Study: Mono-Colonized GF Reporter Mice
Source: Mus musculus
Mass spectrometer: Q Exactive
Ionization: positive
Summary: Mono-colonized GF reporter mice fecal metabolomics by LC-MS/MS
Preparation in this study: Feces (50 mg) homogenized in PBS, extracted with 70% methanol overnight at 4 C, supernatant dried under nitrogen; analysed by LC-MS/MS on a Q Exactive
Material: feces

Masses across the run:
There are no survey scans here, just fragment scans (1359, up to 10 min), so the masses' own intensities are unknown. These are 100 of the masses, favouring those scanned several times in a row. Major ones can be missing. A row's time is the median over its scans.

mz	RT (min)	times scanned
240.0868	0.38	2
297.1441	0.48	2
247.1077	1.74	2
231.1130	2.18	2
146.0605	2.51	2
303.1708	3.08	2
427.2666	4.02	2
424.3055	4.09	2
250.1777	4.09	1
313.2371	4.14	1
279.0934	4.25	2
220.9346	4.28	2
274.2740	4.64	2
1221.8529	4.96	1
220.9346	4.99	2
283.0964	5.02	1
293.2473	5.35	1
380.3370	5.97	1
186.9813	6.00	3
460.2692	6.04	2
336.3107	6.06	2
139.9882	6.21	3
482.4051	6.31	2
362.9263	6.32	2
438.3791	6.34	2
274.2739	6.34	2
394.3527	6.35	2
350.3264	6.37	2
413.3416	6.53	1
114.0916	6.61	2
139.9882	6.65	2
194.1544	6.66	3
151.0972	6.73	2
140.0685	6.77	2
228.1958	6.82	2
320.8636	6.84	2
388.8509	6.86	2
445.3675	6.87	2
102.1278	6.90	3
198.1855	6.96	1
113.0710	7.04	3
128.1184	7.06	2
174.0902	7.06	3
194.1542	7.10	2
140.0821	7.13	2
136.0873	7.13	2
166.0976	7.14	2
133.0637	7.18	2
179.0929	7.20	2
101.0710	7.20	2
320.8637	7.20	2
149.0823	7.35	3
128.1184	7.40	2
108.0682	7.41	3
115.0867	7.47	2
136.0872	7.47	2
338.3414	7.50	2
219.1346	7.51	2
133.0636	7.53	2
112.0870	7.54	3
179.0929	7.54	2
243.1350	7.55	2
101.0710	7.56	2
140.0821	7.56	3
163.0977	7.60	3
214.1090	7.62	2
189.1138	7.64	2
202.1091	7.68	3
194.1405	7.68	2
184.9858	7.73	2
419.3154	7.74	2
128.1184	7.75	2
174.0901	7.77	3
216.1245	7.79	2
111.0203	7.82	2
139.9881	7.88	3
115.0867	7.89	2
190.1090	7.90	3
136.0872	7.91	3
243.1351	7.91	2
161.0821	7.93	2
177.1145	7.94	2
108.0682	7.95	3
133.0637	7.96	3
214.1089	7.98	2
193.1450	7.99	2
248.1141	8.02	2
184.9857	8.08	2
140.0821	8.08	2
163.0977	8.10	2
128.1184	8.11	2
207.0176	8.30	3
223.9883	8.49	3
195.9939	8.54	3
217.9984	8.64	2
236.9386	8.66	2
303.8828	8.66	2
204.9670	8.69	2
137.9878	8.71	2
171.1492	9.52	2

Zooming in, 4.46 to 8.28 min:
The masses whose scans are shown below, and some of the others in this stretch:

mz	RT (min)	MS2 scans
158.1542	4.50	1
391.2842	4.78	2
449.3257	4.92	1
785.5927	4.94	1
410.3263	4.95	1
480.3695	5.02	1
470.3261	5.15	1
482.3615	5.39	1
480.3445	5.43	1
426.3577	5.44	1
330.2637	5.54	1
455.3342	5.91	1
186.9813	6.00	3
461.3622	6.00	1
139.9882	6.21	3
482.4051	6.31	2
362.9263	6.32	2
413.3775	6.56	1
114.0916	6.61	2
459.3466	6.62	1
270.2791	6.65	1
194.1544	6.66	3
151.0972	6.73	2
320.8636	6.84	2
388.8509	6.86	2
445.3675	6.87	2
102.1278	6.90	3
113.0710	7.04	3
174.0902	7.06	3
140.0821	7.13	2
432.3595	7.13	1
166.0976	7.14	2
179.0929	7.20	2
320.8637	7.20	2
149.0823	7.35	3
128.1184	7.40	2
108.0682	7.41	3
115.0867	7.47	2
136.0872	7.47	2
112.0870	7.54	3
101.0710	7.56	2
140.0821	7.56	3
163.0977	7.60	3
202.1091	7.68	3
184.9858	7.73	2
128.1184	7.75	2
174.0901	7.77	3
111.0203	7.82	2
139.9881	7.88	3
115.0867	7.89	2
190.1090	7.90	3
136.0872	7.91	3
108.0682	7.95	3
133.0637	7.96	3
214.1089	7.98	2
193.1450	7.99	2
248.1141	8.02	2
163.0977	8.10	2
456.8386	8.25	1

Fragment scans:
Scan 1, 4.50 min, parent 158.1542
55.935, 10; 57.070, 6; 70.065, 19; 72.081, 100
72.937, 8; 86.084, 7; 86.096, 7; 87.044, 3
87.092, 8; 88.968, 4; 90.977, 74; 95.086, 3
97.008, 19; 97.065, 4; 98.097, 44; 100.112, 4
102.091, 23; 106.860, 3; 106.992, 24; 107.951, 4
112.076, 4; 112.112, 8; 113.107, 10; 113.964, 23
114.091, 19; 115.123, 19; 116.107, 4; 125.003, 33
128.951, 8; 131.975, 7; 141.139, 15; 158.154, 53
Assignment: C9H20NO+; most likely C9H19NO as [M+H]+. No structure assigned.

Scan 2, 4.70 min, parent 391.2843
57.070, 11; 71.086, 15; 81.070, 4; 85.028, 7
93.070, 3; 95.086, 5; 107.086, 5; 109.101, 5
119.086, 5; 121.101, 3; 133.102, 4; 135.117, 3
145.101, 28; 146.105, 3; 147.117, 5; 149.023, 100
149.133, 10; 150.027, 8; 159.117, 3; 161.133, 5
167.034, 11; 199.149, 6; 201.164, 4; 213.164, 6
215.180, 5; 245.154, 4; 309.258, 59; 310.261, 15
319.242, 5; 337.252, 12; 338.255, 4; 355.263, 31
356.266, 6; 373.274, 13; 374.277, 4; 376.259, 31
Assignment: Ion formula C24H39O4+; adduct and structure open. Class: Steroids and steroid derivatives.
Fragment ions:
- 57.070 C4H9+
- 71.086 C5H11+
- 85.028 C4H5O2+
- 95.086 C7H11+
- 107.086 C8H11+
- 109.101 C8H13+
- 119.086 C9H11+
- 145.101 C11H13+
- 147.117 C11H15+
- 149.023 C8H5O3+
- 149.133 C11H17+
- 161.133 C12H17+
- 167.034 C8H7O4+
- 199.149 C15H19+ (C9H20O4 lost)
- 201.164 C15H21+ (C9H18O4 lost)
- 213.164 C16H21+ (C8H18O4 lost)
- 215.180 C16H23+ (C8H16O4 lost)
- 309.258 C23H33+
- 319.242 C24H31+
- 337.252 C24H33O+ (3 H2O lost)
- 355.263 C24H35O2+ (2 H2O lost)
- 373.274 C24H37O3+ (H2O lost)

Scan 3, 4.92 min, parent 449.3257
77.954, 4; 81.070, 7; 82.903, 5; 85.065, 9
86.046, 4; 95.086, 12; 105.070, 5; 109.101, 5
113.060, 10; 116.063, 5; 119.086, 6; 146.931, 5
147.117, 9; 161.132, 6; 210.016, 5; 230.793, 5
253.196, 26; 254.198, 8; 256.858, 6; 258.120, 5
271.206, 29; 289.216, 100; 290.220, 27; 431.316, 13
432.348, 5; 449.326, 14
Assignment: Ion formula C27H45O5+; adduct and structure open. Class: Steroids and steroid derivatives.
Fragment ions:
- 81.070 C6H9+
- 85.065 C5H9O+
- 95.086 C7H11+
- 105.070 C8H9+
- 109.101 C8H13+
- 113.060 C6H9O2+
- 119.086 C9H11+
- 147.117 C11H15+
- 161.132 C12H17+
- 271.206 C19H27O+ (C8H18O4 lost)
- 289.216 C19H29O2+ (C8H16O3 lost)
- 431.316 C27H43O4+ (H2O lost)
- 449.326 C27H45O5+ precursor

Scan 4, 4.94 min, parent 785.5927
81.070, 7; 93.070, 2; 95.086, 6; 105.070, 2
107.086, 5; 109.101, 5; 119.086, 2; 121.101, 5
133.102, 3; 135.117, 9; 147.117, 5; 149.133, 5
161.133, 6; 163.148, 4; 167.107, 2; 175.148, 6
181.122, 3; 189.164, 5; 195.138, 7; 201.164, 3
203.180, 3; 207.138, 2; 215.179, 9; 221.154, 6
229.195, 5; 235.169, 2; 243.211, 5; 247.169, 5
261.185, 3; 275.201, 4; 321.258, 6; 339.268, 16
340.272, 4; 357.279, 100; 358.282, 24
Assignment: Ion formula C48H81O8+; adduct and structure open. Class: Steroids and steroid derivatives.
Fragment ions:
- 81.070 C6H9+
- 95.086 C7H11+
- 107.086 C8H11+
- 109.101 C8H13+
- 121.101 C9H13+
- 135.117 C10H15+
- 147.117 C11H15+
- 149.133 C11H17+
- 161.133 C12H17+
- 163.148 C12H19+
- 175.148 C13H19+
- 189.164 C14H21+
- 195.138 C12H19O2+
- 215.179 C16H23+
- 221.154 C14H21O2+
- 229.195 C17H25+
- 243.211 C18H27+
- 247.169 C16H23O2+
- 321.258 C24H33+
- 339.268 C24H35O+
- 357.279 C24H37O2+

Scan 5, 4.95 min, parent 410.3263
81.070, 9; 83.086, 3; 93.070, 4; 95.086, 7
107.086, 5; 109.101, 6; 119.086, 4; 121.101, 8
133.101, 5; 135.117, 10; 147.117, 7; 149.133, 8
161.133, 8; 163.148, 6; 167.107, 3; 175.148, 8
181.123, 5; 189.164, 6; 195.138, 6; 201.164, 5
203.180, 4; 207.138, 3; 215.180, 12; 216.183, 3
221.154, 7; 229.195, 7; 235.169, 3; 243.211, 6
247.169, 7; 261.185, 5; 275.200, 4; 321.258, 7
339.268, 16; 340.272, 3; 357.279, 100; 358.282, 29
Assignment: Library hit: Deoxycholic acid; C24H40O4; [M+NH4]+; CC(CCC(=O)O)C1CCC2C3CCC4CC(O)CCC4(C)C3CC(O)C12C. Ambiguous: ChenoDeoxyCholic acid (CC(CCC(=O)O)C1CCC2C3C(O)CC4CC(O)CCC4(C)C3CCC12C) fits too. (Lipids and lipid-like molecules > Steroids and steroid derivatives).
Fragment ions:
- 81.070 C6H9+
- 93.070 C7H9+
- 95.086 C7H11+
- 107.086 C8H11+
- 109.101 C8H13+
- 119.086 C9H11+
- 121.101 C9H13+
- 133.101 C10H13+
- 135.117 C10H15+
- 147.117 C11H15+
- 149.133 C11H17+
- 161.133 C12H17+
- 163.148 C12H19+
- 175.148 C13H19+
- 181.123 C11H17O2+
- 189.164 C14H21+
- 195.138 C12H19O2+
- 201.164 C15H21+
- 215.180 C16H23+
- 221.154 C14H21O2+ (C10H23NO2 lost)
- 321.258 C24H33+
- 339.268 C24H35O+
- 357.279 C24H37O2+ (2 H2O + NH3 lost)

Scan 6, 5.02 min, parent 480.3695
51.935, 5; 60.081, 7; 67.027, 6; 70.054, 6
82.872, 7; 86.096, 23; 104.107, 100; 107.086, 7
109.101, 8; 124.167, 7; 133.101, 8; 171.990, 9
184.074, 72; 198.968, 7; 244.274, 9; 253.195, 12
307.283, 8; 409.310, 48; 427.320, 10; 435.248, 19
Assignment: Formula candidates: C28H50NO5+, score 0.53. Under C28H50NO5+: fragments: 427.320 C28H43O3+, 409.310 C28H41O2+, 253.195 C19H25+, 133.101 C10H13+, 109.101 C8H13+, 107.086 C8H11+, 104.107 C5H14NO+, 86.096 C5H12N+, 60.081 C3H10N+.

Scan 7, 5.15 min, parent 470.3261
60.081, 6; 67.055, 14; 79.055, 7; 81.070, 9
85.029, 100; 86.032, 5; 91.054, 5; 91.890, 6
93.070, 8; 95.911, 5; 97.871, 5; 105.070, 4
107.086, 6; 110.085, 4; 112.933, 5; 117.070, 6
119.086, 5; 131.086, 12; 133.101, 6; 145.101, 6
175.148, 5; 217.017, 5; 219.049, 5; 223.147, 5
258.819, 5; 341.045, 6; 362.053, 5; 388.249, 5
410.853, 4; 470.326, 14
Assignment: Ion formula C29H44NO4+; adduct and structure open.
Fragment ions:
- 60.081 C3H10N+
- 67.055 C5H7+
- 79.055 C6H7+
- 81.070 C6H9+
- 85.029 C4H5O2+
- 91.054 C7H7+
- 93.070 C7H9+
- 105.070 C8H9+
- 107.086 C8H11+
- 117.070 C9H9+
- 119.086 C9H11+
- 131.086 C10H11+
- 133.101 C10H13+
- 145.101 C11H13+
- 175.148 C13H19+
- 388.249 C23H34NO4+ (C6H10 lost)
- 470.326 C29H44NO4+ precursor

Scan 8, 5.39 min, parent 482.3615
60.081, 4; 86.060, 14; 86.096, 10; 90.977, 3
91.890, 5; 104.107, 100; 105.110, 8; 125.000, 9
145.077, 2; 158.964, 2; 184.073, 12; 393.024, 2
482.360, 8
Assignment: LPC O-16:0, C24H52NO6P, [M+H]+ (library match). Class: ether lysophosphatidylcholine.
Fragment ions:
- 60.081 C3H10N+
- 86.096 C5H12N+
- 104.107 C5H14NO+
- 125.000 C2H6O4P+
- 184.073 C5H15NO4P+
- 482.360 C24H53NO6P+ precursor

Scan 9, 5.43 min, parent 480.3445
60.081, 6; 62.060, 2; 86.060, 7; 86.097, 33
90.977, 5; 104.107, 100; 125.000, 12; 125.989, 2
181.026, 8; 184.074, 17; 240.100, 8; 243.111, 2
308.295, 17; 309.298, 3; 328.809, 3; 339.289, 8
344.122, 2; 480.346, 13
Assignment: Ion formula C24H51NO6P+; adduct and structure open. Class: Glycerophospholipids.
Fragment ions:
- 60.081 C3H10N+
- 86.060 C4H8NO+
- 86.097 C5H12N+
- 104.107 C5H14NO+
- 125.000 C2H6O4P+
- 181.026 C5H10O5P+
- 184.074 C5H15NO4P+
- 240.100 C8H19NO5P+
- 308.295 C20H38NO+
- 339.289 C21H39O3+
- 480.346 C24H51NO6P+ precursor

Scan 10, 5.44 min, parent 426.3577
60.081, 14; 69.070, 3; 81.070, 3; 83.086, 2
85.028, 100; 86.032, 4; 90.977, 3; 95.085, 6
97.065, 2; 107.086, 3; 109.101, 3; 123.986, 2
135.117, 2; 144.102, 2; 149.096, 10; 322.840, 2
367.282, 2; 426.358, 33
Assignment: CAR 18:1, C25H47NO4, [M+H]+; acylcarnitine by its class-specific fragments.
Fragment ions:
- 60.081 C3H10N+
- 85.028 C4H5O2+
- 95.085 C7H11+
- 149.096 C10H13O+
- 426.358 C25H48NO4+ precursor

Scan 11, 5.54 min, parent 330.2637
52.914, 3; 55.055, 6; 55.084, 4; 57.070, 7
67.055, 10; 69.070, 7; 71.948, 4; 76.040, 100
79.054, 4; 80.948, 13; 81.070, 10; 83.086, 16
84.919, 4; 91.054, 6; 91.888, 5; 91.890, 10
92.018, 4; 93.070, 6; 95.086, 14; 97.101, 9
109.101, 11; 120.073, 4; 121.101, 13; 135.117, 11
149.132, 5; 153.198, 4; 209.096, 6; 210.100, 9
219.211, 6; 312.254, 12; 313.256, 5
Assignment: [M+H]+ of C18H35NO4. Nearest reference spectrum 3-hydroxyhexadecanoyl glycine, CCCCCCCCCCCCCC(O)CC(=O)NCC(=O)O; the fit is partial, so an isomer is as likely. Branching and double-bond position are not determined by this spectrum.
Fragment ions:
- 55.055 C4H7+
- 57.070 C4H9+
- 67.055 C5H7+
- 69.070 C5H9+
- 76.040 C2H6NO2+
- 79.054 C6H7+
- 81.070 C6H9+
- 83.086 C6H11+
- 93.070 C7H9+
- 95.086 C7H11+
- 97.101 C7H13+
- 109.101 C8H13+
- 121.101 C9H13+
- 135.117 C10H15+
- 149.132 C11H17+
- 219.211 C16H27+
- 312.254 C18H34NO3+ (H2O lost)

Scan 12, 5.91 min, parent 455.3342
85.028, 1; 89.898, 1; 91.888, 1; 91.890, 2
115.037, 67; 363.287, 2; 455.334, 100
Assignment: C24H48NaO6+; most likely C24H48O6 as [M+Na]+. No structure assigned.
Fragment ions:
- 115.037 C3H8NaO3+
- 455.334 C24H48NaO6+ precursor

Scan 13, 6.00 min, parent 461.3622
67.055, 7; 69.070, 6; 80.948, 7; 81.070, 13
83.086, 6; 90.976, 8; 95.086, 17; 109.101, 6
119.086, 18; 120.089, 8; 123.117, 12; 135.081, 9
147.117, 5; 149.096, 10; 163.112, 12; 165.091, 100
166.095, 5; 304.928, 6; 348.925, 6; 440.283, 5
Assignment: Tentatively 13'-carboxy-alpha-tocopherol, Cc1c(C)c2c(c(C)c1O)CCC(C)(CCCC(C)CCCC(C)CCCC(C)C(=O)O)O2 or a related isomer (C29H48O4, [M+H]+). Class: Prenol lipids.
Fragment ions:
- 67.055 C5H7+
- 69.070 C5H9+
- 81.070 C6H9+
- 83.086 C6H11+
- 95.086 C7H11+
- 109.101 C8H13+
- 119.086 C9H11+
- 123.117 C9H15+
- 135.081 C9H11O+
- 147.117 C11H15+
- 149.096 C10H13O+
- 163.112 C11H15O+
- 165.091 C10H13O2+

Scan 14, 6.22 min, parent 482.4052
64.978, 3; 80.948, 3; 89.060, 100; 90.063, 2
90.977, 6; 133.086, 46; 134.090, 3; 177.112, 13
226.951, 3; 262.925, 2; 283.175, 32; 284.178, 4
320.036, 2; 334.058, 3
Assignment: C25H56NO7+; most likely C25H52O7 as [M+NH4]+. No structure assigned.
Fragment ions:
- 283.175 C12H27O7+ (C13H29N lost)
Structure candidates for C25H52O7 [M+NH4]+, most likely first:
- CCCCCCCCCCCCCOCCOCCOCCOCCOCCOCCO (28%)
- CCCCCCCCCCCC(C)OCCOCCOCCOCCOCCOCCO (in silico) (6%)
- none of these (66%)

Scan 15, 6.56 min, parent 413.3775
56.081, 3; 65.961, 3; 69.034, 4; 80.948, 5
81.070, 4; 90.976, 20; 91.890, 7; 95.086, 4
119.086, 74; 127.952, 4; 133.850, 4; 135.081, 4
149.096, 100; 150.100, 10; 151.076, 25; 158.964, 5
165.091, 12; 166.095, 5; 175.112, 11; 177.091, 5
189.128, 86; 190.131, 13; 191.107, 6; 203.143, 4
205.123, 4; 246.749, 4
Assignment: Formula candidates: C29H49O+, score 0.69. Under C29H49O+: fragments: 203.143 C14H19O+, 189.128 C13H17O+, 175.112 C12H15O+, 149.096 C10H13O+, 135.081 C9H11O+, 119.086 C9H11+, 95.086 C7H11+, 81.070 C6H9+, 69.034 C4H5O+.

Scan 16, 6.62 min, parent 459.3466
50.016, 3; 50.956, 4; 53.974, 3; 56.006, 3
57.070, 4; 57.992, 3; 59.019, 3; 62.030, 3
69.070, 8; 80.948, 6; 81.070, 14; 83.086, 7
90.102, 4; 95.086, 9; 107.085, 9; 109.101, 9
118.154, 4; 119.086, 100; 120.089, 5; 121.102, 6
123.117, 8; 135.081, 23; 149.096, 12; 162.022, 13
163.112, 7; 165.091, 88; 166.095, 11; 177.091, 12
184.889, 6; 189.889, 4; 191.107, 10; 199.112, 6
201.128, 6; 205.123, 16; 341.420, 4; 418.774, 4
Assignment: Ion formula C29H47O4+; adduct and structure open. Class: Prenol lipids.
Fragment ions:
- 57.070 C4H9+
- 69.070 C5H9+
- 81.070 C6H9+
- 83.086 C6H11+
- 95.086 C7H11+
- 107.085 C8H11+
- 109.101 C8H13+
- 119.086 C9H11+
- 121.102 C9H13+
- 123.117 C9H15+
- 135.081 C9H11O+
- 149.096 C10H13O+
- 163.112 C11H15O+
- 165.091 C10H13O2+
- 177.091 C11H13O2+
- 191.107 C12H15O2+
- 199.112 C14H15O+
- 201.128 C14H17O+
- 205.123 C13H17O2+
Structure candidates for C29H46O4 [M+H]+, most likely first:
- CC(=CCCC(C)CCCC(C)CCCC1(C)CCc2c(C)c(O)c(C)c(C)c2O1)C(=O)O (in silico) (9%)
- Cc1c(C)c2c(c(C=O)c1O)CCC(C)(C(=O)CCC(C)CCCC(C)CCCC(C)C)O2 (6%)
- none of these (85%)

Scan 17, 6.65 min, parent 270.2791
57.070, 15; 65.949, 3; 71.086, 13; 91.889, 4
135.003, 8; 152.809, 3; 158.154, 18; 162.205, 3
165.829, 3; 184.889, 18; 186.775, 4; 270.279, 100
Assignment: C17H36NO+; most likely C17H35NO as [M+H]+. No structure assigned.
Fragment ions:
- 57.070 C4H9+
- 71.086 C5H11+ (C12H25NO lost)
- 158.154 C9H20NO+ (C8H16 lost)
- 270.279 C17H36NO+ precursor
Structure candidates for C17H35NO [M+H]+, most likely first:
- N-octylnonanamide, CCCCCCCCNC(=O)CCCCCCCC (14%)
- N,N-bis(2-ethylhexyl)formamide, CCCCC(CC)CN(C=O)CC(CC)CCCC (12%)
- N,N-dioctylformamide, CCCCCCCCN(C=O)CCCCCCCC (4%)
- 7-methyl-N-octyloctanamide, CCCCCCCCNC(=O)CCCCCC(C)C (4%)
- none of these (66%)

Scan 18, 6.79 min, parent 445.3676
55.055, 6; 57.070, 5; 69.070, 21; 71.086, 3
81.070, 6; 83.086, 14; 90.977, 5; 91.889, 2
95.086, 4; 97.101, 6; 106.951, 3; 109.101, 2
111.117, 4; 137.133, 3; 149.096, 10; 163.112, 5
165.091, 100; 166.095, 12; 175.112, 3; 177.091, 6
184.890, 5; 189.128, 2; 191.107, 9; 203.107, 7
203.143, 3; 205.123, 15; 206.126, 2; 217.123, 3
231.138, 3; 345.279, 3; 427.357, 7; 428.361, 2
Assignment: Ion formula C29H49O3+; adduct and structure open.
Fragment ions:
- 55.055 C4H7+
- 57.070 C4H9+
- 69.070 C5H9+
- 81.070 C6H9+
- 83.086 C6H11+
- 95.086 C7H11+
- 97.101 C7H13+
- 149.096 C10H13O+
- 163.112 C11H15O+
- 165.091 C10H13O2+
- 177.091 C11H13O2+
- 191.107 C12H15O2+
- 203.107 C13H15O2+
- 205.123 C13H17O2+
- 427.357 C29H47O2+ (H2O lost)

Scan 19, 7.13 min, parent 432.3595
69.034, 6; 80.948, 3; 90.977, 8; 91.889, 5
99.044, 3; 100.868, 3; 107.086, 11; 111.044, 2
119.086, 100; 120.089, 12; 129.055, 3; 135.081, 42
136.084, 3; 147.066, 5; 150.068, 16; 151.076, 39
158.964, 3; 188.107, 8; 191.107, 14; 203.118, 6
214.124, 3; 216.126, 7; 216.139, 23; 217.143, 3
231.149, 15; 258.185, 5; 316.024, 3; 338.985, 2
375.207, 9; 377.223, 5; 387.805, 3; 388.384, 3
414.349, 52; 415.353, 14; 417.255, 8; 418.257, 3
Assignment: Formula candidates: C26H46N3O2+, score 0.71. The first would be C26H45N3O2 as [M+H]+. Under C26H46N3O2+: assigned ions: 414.349 C26H44N3O+, 258.185 C17H24NO+, 231.149 C14H19N2O+, 216.139 C14H18NO+, 203.118 C12H15N2O+, 191.107 C12H15O2+, 188.107 C12H14NO+, 151.076 C9H11O2+, 135.081 C9H11O+, 119.086 C9H11+, 107.086 C8H11+, 69.034 C4H5O+. Mass differences fit H2O to 414.349.

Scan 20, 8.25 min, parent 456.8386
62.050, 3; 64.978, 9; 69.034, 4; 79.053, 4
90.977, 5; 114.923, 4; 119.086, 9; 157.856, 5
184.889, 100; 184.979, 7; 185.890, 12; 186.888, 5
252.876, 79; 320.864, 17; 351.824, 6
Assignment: Likely inorganic or metal-containing ion.

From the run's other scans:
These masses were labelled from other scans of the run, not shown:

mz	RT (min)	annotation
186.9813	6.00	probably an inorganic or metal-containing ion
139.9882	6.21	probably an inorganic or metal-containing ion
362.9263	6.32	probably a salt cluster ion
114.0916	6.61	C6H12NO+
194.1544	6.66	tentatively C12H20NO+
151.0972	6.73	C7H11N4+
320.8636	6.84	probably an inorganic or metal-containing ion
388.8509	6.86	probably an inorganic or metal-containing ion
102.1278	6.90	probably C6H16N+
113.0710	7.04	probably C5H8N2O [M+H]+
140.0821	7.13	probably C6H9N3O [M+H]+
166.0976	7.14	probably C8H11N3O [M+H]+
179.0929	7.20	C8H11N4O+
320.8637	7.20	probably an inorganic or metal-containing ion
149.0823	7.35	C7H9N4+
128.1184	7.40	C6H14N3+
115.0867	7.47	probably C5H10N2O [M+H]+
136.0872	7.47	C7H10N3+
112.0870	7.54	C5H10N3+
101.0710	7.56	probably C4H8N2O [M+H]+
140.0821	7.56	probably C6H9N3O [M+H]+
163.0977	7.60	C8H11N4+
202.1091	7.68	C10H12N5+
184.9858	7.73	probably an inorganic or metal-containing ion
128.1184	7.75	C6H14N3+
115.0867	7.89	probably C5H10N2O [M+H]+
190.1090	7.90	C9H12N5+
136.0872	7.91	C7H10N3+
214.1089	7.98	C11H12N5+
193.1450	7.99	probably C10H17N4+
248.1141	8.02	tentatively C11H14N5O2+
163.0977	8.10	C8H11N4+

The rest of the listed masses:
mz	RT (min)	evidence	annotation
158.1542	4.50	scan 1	probably C9H19NO [M+H]+
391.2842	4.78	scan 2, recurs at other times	C24H39O4+ (perhaps background, or a peak's tail)
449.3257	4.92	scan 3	C27H45O5+
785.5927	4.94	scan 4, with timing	probably [2M+H]+ of the molecule that gives 410.3263 (putatively Deoxycholic acid or an isomer)
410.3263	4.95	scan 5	putatively Deoxycholic acid or an isomer, C24H40O4 [M+NH4]+
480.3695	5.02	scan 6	unassigned
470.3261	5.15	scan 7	C29H44NO4+
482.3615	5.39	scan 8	putatively LPC O-16:0, C24H52NO6P [M+H]+
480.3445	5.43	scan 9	C24H51NO6P+
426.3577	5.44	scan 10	CAR 18:1, C25H47NO4 [M+H]+
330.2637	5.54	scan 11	tentatively 3-hydroxyhexadecanoyl glycine or an isomer, C18H35NO4 [M+H]+
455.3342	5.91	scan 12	probably C24H48O6 [M+Na]+
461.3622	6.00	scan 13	tentatively 13'-carboxy-alpha-tocopherol or an isomer, C29H48O4 [M+H]+
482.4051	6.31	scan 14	probably C25H52O7 [M+NH4]+, in a PEG-type series, so probably a contaminant
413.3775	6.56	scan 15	unassigned
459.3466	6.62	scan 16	C29H47O4+
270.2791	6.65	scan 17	probably C17H35NO [M+H]+
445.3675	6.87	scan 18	C29H49O3+
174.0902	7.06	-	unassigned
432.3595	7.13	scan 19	unassigned
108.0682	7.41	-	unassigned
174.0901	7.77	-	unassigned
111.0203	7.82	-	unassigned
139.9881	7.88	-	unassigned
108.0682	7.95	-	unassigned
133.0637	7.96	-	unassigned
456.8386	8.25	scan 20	probably an inorganic or metal-containing ion

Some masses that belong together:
- At 4.95 min, 2 masses probably come from one molecule, putatively Deoxycholic acid or an isomer (C24H40O4): 410.3263 [M+NH4]+ and 785.5927 [2M+H]+.